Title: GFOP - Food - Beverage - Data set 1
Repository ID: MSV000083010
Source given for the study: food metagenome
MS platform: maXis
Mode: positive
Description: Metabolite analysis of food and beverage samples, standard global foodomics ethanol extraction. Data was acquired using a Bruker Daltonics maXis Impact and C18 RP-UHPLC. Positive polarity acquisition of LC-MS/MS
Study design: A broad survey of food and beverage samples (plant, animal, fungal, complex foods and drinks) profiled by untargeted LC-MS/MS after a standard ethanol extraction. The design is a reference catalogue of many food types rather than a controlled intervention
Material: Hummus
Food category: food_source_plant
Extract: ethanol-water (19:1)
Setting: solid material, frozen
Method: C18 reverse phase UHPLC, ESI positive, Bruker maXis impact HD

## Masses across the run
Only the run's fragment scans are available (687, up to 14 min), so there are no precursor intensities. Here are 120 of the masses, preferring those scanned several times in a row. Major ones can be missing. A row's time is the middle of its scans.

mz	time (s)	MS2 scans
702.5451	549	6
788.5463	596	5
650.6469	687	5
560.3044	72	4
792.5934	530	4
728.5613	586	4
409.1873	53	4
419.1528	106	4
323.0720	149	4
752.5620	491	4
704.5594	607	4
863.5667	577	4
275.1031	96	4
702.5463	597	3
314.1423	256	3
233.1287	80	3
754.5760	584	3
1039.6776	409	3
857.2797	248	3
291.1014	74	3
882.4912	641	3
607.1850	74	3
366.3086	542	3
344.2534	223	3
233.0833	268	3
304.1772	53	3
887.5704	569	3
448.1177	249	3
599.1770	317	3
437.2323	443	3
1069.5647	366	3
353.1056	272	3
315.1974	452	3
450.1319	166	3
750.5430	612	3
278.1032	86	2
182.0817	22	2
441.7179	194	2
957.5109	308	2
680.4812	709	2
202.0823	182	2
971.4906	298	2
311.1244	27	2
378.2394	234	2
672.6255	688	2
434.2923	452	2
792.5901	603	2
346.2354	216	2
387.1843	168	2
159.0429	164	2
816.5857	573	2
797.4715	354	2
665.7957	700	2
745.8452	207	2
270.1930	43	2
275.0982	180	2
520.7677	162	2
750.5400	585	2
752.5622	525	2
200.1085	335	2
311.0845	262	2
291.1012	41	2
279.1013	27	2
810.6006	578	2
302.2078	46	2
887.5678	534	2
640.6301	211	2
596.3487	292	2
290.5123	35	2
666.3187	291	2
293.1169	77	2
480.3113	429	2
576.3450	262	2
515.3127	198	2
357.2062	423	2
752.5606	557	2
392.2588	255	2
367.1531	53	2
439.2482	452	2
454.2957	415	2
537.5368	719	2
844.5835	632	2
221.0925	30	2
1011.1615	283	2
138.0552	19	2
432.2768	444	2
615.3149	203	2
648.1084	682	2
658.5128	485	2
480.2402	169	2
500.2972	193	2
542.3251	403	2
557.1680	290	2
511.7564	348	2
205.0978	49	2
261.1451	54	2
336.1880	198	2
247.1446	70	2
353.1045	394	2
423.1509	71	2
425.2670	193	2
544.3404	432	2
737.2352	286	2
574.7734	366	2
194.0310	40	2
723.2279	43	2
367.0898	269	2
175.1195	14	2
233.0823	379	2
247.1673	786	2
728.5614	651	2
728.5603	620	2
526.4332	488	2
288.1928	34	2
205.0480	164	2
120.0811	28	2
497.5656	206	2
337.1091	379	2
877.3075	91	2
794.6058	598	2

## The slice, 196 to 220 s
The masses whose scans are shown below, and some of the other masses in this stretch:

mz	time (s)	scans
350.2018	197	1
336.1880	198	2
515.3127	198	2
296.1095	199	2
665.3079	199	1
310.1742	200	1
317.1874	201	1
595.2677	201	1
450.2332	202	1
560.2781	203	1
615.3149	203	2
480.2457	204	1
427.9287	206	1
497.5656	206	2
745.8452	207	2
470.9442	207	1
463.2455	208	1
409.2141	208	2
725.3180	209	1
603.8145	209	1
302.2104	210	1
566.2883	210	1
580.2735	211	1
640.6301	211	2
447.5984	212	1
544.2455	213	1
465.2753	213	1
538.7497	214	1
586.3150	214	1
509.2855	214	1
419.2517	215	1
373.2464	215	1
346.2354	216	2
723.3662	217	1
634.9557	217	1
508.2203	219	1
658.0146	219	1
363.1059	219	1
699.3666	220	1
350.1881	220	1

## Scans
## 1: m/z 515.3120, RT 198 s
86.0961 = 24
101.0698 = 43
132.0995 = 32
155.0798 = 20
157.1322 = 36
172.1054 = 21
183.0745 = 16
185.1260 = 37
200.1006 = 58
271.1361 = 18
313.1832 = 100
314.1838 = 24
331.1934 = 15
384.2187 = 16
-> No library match. No confident formula. Fragments with one fitting formula: 101.0698 C4H9N2O+, 86.0961 C5H12N+.

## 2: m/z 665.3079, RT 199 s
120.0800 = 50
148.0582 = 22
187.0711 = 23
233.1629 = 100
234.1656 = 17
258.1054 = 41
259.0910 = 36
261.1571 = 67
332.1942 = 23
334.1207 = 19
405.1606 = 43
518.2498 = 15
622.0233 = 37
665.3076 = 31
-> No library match. No confident formula.

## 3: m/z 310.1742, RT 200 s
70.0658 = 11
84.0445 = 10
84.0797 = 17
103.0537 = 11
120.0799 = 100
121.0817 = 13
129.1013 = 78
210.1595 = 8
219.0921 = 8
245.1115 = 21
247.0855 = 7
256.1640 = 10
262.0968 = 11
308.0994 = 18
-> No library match. No confident formula. Fragments with one fitting formula: 84.0797 C5H10N+, 84.0445 C4H6NO+, 70.0658 C4H8N+.

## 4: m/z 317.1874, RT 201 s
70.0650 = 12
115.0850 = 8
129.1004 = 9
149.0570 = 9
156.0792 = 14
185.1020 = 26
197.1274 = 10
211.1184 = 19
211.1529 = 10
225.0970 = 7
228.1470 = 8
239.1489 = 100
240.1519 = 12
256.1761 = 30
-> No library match. No confident formula. Fragments with one fitting formula: 70.0650 C4H8N+.

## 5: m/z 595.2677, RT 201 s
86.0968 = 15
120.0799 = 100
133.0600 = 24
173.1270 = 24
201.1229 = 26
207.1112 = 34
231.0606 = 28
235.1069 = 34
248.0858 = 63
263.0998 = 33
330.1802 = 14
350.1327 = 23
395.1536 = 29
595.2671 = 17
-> Likely formula C26H38N6O10 ([M+H]+, ion C26H39N6O10+).
Assigned peaks: 86.0968 C5H12N+; 120.0799 C8H10N+; 201.1229 C9H17N2O3+; 231.0606 C8H11N2O6+; 263.0998 C8H15N4O6+; 595.2671 precursor

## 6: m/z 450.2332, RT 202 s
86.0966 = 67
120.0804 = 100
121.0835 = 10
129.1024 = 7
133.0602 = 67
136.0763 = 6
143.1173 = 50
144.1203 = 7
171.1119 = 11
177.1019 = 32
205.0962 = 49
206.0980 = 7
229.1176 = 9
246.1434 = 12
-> [M+H]+ of C21H31N5O6; a weak lead is CC(C)CC(NC(=O)C(Cc1ccccc1)NC(=O)CN)C(=O)NCC(=O)NCC(=O)O or something close to it. Likely class: Polypeptides.
Assigned peaks: 86.0966 C5H12N+; 120.0804 C8H10N+; 129.1024 C6H13N2O+; 133.0602 C4H9N2O3+; 136.0763 C8H10NO+; 143.1173 C7H15N2O+; 177.1019 C10H13N2O+; 246.1434 C10H20N3O4+

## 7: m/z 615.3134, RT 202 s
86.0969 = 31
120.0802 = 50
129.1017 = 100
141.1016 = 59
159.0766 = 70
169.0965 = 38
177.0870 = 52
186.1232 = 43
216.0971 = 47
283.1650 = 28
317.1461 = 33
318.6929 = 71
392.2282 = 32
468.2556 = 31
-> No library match. No confident formula. Fragments with one fitting formula: 86.0969 C5H12N+.

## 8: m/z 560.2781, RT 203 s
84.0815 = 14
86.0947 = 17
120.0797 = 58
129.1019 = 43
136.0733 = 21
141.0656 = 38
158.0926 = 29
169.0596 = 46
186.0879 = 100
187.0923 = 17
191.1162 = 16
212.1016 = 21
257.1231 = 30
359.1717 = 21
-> Ion formula probably C27H38N5O8+. A better scan would help confirm this.
Possible structures for C27H37N5O8 [M+H]+ (probability): 0.47 CC(N)C(=O)N1CCCC1C(=O)NC(Cc1ccccc1)C(=O)N1CCCC1C(=O)NC(CCC(=O)O)C(=O)O; 0.53 not listed
Assigned peaks: 84.0815 C5H10N+; 120.0797 C8H10N+; 129.1019 C6H13N2O+; 141.0656 C6H9N2O2+; 158.0926 C6H12N3O2+; 186.0879 C7H12N3O3+

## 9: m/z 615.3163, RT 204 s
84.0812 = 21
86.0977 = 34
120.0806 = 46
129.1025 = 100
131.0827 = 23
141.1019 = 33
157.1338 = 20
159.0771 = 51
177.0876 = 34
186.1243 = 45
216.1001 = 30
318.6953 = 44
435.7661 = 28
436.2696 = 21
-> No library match. No confident formula. Fragments with one fitting formula: 86.0977 C5H12N+, 84.0812 C5H10N+.

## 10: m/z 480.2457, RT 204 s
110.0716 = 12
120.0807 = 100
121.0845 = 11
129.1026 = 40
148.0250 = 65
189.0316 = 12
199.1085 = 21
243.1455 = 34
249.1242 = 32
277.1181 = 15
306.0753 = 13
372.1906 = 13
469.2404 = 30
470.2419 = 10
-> Ion formula probably C21H38NO11+. Another ion of the same compound would help confirm this.
Assigned peaks: 120.0807 C8H10N+; 148.0250 C4H6NO5+; 372.1906 C14H30NO10+

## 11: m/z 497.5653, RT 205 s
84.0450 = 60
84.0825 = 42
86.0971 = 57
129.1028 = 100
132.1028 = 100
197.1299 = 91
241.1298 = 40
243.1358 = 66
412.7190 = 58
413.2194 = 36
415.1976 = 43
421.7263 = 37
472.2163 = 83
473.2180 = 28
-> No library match. No confident formula. Fragments with one fitting formula: 86.0971 C5H12N+, 84.0450 C4H6NO+.

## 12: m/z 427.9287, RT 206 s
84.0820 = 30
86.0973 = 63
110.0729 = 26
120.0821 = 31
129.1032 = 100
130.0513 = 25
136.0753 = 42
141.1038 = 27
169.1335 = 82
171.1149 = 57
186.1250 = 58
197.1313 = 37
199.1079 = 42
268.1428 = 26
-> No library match. No confident formula. Fragments with one fitting formula: 141.1038 C7H13N2O+, 120.0821 C8H10N+, 86.0973 C5H12N+, 84.0820 C5H10N+.

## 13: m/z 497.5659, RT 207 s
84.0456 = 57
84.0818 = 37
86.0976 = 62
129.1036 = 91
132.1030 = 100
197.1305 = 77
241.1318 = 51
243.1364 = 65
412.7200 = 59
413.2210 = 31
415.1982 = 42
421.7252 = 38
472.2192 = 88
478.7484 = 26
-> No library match. No confident formula. Fragments with one fitting formula: 129.1036 C6H13N2O+, 86.0976 C5H12N+, 84.0818 C5H10N+, 84.0456 C4H6NO+.

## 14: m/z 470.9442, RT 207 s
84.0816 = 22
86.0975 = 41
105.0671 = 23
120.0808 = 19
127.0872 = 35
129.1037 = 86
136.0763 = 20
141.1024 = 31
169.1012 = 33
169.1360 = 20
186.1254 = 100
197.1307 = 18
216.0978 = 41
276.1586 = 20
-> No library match. No confident formula. Fragments with one fitting formula: 129.1037 C6H13N2O+, 86.0975 C5H12N+, 84.0816 C5H10N+.

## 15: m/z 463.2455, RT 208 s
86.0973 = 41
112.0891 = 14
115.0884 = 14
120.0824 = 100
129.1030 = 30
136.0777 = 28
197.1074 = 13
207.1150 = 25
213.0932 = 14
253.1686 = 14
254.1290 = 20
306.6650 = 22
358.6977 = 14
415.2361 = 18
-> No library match. No confident formula. Fragments with one fitting formula: 115.0884 C5H11N2O+, 86.0973 C5H12N+.

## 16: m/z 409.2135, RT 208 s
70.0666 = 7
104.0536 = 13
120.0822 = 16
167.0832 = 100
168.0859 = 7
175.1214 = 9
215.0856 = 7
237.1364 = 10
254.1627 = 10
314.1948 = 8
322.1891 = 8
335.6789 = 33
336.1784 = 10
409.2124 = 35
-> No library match. No confident formula. Fragments with one fitting formula: 120.0822 C8H10N+, 70.0666 C4H8N+.

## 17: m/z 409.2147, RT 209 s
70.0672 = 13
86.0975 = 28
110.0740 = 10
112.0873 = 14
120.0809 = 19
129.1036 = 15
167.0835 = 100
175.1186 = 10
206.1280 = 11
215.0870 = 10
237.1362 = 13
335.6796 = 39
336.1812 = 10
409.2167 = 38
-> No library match. No confident formula. Fragments with one fitting formula: 129.1036 C6H13N2O+, 86.0975 C5H12N+.

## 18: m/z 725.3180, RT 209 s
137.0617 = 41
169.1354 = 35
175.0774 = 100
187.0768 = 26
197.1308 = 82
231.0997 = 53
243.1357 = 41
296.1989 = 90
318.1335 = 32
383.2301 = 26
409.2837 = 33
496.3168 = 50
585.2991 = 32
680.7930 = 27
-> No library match. No confident formula. Fragments with one fitting formula: 169.1354 C9H17N2O+.

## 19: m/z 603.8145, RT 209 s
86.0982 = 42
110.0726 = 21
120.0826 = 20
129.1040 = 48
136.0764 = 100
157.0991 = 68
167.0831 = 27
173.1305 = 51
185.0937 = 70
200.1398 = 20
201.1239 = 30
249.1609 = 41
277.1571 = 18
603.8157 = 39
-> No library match. No confident formula. Fragments with one fitting formula: 129.1040 C6H13N2O+.

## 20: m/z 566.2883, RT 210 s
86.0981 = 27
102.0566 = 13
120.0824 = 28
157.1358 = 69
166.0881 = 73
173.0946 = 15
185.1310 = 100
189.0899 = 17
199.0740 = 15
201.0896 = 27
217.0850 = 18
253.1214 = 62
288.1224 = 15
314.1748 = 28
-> Ion formula probably C26H40N5O9+.
Assigned peaks: 86.0981 C5H12N+; 102.0566 C4H8NO2+; 120.0824 C8H10N+; 166.0881 C9H12NO2+

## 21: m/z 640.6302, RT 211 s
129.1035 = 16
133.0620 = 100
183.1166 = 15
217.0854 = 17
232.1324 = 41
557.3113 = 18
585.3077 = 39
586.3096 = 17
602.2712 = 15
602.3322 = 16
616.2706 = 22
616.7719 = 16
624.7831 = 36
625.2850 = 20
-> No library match. No confident formula. Fragments with one fitting formula: 129.1035 C6H13N2O+.

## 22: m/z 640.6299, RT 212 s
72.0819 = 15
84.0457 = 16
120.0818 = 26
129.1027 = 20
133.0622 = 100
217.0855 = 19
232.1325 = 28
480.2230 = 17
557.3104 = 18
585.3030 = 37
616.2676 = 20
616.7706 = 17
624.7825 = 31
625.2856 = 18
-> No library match. No confident formula. Fragments with one fitting formula: 120.0818 C8H10N+, 84.0457 C4H6NO+, 72.0819 C4H10N+.

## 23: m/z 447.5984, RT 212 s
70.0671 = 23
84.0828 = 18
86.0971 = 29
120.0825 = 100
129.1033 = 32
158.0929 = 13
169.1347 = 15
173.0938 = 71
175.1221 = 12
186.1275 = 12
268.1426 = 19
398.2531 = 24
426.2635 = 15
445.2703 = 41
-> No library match. No confident formula. Fragments with one fitting formula: 86.0971 C5H12N+.

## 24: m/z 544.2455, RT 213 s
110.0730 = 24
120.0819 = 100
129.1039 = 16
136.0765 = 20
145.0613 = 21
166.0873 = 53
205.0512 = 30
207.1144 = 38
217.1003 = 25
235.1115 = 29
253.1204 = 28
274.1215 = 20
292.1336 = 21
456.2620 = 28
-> Ion formula probably C26H34N5O8+. The call may need more than this one scan.
Assigned peaks: 120.0819 C8H10N+; 129.1039 C6H13N2O+; 136.0765 C8H10NO+; 145.0613 C5H9N2O3+; 166.0873 C9H12NO2+; 207.1144 C11H15N2O2+; 217.1003 C17H13+; 235.1115 C17H15O+; 253.1204 C12H17N2O4+; 292.1336 C19H18NO2+; 456.2620 C24H34N5O4+ (loss of C2O4)

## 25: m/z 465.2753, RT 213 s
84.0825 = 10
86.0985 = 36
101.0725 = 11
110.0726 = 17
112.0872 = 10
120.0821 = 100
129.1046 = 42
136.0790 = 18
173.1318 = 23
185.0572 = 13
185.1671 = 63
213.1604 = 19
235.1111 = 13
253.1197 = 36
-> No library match. No confident formula. Fragments with one fitting formula: 120.0821 C8H10N+, 101.0725 C4H9N2O+.

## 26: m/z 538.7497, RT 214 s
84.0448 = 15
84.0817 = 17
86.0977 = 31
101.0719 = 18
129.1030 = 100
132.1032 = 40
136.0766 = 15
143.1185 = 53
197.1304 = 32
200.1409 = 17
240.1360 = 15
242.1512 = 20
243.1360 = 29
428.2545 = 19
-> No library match. No confident formula. Fragments with one fitting formula: 132.1032 C6H14NO2+, 101.0719 C4H9N2O+, 86.0977 C5H12N+, 84.0817 C5H10N+, 84.0448 C4H6NO+.

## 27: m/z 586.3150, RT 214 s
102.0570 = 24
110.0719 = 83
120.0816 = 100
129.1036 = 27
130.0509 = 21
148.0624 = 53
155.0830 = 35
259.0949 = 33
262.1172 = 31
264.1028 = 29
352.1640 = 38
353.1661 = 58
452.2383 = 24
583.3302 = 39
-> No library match. No confident formula. Fragments with one fitting formula: 129.1036 C6H13N2O+, 120.0816 C8H10N+.

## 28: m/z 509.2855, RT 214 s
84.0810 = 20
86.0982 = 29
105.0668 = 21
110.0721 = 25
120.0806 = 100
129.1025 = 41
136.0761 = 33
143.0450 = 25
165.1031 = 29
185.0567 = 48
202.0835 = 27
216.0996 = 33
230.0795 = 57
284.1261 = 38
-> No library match. Candidate ion formulas, none certain: C26H41N2O8+ 0.09. Fragments with one fitting formula: 84.0810 C5H10N+.

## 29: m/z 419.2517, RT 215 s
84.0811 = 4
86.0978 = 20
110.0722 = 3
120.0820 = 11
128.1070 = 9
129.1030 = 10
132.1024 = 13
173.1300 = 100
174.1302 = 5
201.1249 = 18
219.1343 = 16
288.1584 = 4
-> Likely formula C18H34N4O7 ([M+H]+, ion C18H35N4O7+). Likely class: Polypeptides.
Possible structures for C18H34N4O7 [M+H]+ (probability): 0.04 CC(C)CC(NC(=O)C(CO)NC(=O)C(CC(C)C)NC(=O)C(N)CO)C(=O)O (in silico); 0.03 CCC(C)C(NC(=O)C(N)CO)C(=O)NC(CO)C(=O)NC(CC(C)C)C(=O)O (in silico); 0.03 CCC(C)C(NC(=O)C(CO)NC(=O)C(NC(=O)C(N)CO)C(C)CC)C(=O)O (in silico); 0.90 not listed
Assigned peaks: 84.0811 C5H10N+; 86.0978 C5H12N+; 120.0820 C8H10N+; 128.1070 C7H14NO+; 129.1030 C6H13N2O+; 132.1024 C6H14NO2+; 173.1300 C8H17N2O2+; 201.1249 C9H17N2O3+; 219.1343 C9H19N2O4+

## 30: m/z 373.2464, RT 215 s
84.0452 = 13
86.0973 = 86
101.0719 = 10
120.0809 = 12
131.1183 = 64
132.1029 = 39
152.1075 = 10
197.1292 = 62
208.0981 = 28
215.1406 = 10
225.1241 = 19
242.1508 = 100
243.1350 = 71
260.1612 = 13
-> Likely formula C17H32N4O5 ([M+H]+, ion C17H33N4O5+).
Assigned peaks: 84.0452 C4H6NO+; 86.0973 C5H12N+; 101.0719 C4H9N2O+; 120.0809 C8H10N+; 131.1183 C6H15N2O+; 132.1029 C6H14NO2+; 152.1075 C9H14NO+; 197.1292 C10H17N2O2+; 215.1406 C10H19N2O3+; 225.1241 C11H17N2O3+; 242.1508 C11H20N3O3+; 243.1350 C11H19N2O4+; 260.1612 C11H22N3O4+

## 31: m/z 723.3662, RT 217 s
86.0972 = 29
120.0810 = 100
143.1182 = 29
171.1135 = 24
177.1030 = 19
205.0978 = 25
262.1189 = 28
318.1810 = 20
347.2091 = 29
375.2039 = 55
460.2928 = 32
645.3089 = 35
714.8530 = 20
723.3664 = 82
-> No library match. No confident formula. Fragments with one fitting formula: 120.0810 C8H10N+, 86.0972 C5H12N+.

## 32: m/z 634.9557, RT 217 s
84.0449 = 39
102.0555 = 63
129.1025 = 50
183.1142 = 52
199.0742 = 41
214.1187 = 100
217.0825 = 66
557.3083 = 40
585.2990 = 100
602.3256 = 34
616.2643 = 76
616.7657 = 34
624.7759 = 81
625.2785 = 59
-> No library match. No confident formula. Fragments with one fitting formula: 102.0555 C4H8NO2+, 84.0449 C4H6NO+.

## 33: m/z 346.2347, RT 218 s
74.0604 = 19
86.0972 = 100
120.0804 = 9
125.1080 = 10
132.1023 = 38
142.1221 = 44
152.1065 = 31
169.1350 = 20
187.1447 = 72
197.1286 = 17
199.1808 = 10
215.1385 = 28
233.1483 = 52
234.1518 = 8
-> [M+H]+ of C16H31N3O5; a weak lead is Thr-Leu-Ile, CCC(C)C(NC(=O)C(CC(C)C)NC(=O)C(N)C(C)O)C(=O)O or something close to it. Likely class: Polypeptides.
Assigned peaks: 74.0604 C3H8NO+; 86.0972 C5H12N+; 120.0804 C8H10N+; 125.1080 C7H13N2+; 132.1023 C6H14NO2+; 142.1221 C8H16NO+; 152.1065 C9H14NO+; 169.1350 C9H17N2O+; 187.1447 C9H19N2O2+; 197.1286 C10H17N2O2+; 199.1808 C11H23N2O+; 215.1385 C10H19N2O3+; 233.1483 C10H21N2O4+

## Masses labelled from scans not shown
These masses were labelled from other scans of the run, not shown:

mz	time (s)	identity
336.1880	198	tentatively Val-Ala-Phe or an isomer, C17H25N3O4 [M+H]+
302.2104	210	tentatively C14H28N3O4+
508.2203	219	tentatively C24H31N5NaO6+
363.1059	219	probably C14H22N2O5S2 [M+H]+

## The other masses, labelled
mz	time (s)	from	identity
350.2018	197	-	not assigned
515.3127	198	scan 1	not assigned
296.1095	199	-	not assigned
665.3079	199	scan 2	not assigned
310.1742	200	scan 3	not assigned
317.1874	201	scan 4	not assigned
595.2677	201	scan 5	probably C26H38N6O10 [M+H]+
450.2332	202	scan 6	tentatively CC(C)CC(NC(=O)C(Cc1ccccc1)NC(=O)CN)C(=O)NCC(=O)NCC(=O)O or an isomer, C21H31N5O6 [M+H]+
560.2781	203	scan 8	tentatively C27H38N5O8+
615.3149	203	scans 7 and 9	not assigned
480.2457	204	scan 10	tentatively C21H38NO11+
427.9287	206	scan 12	not assigned
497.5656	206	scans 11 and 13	not assigned
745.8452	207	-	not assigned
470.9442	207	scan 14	not assigned
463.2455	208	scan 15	not assigned
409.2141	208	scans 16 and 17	not assigned
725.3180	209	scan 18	not assigned
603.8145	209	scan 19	not assigned
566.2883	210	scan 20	tentatively C26H40N5O9+
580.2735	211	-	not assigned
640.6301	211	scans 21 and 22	not assigned
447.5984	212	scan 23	not assigned
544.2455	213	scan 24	tentatively C26H34N5O8+
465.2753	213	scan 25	not assigned
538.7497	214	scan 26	not assigned
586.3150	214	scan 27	not assigned
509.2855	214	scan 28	not assigned
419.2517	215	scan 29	probably C18H34N4O7 [M+H]+
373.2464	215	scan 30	probably C17H32N4O5 [M+H]+
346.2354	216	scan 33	tentatively Thr-Leu-Ile or an isomer, C16H31N3O5 [M+H]+
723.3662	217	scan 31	not assigned
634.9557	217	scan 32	not assigned
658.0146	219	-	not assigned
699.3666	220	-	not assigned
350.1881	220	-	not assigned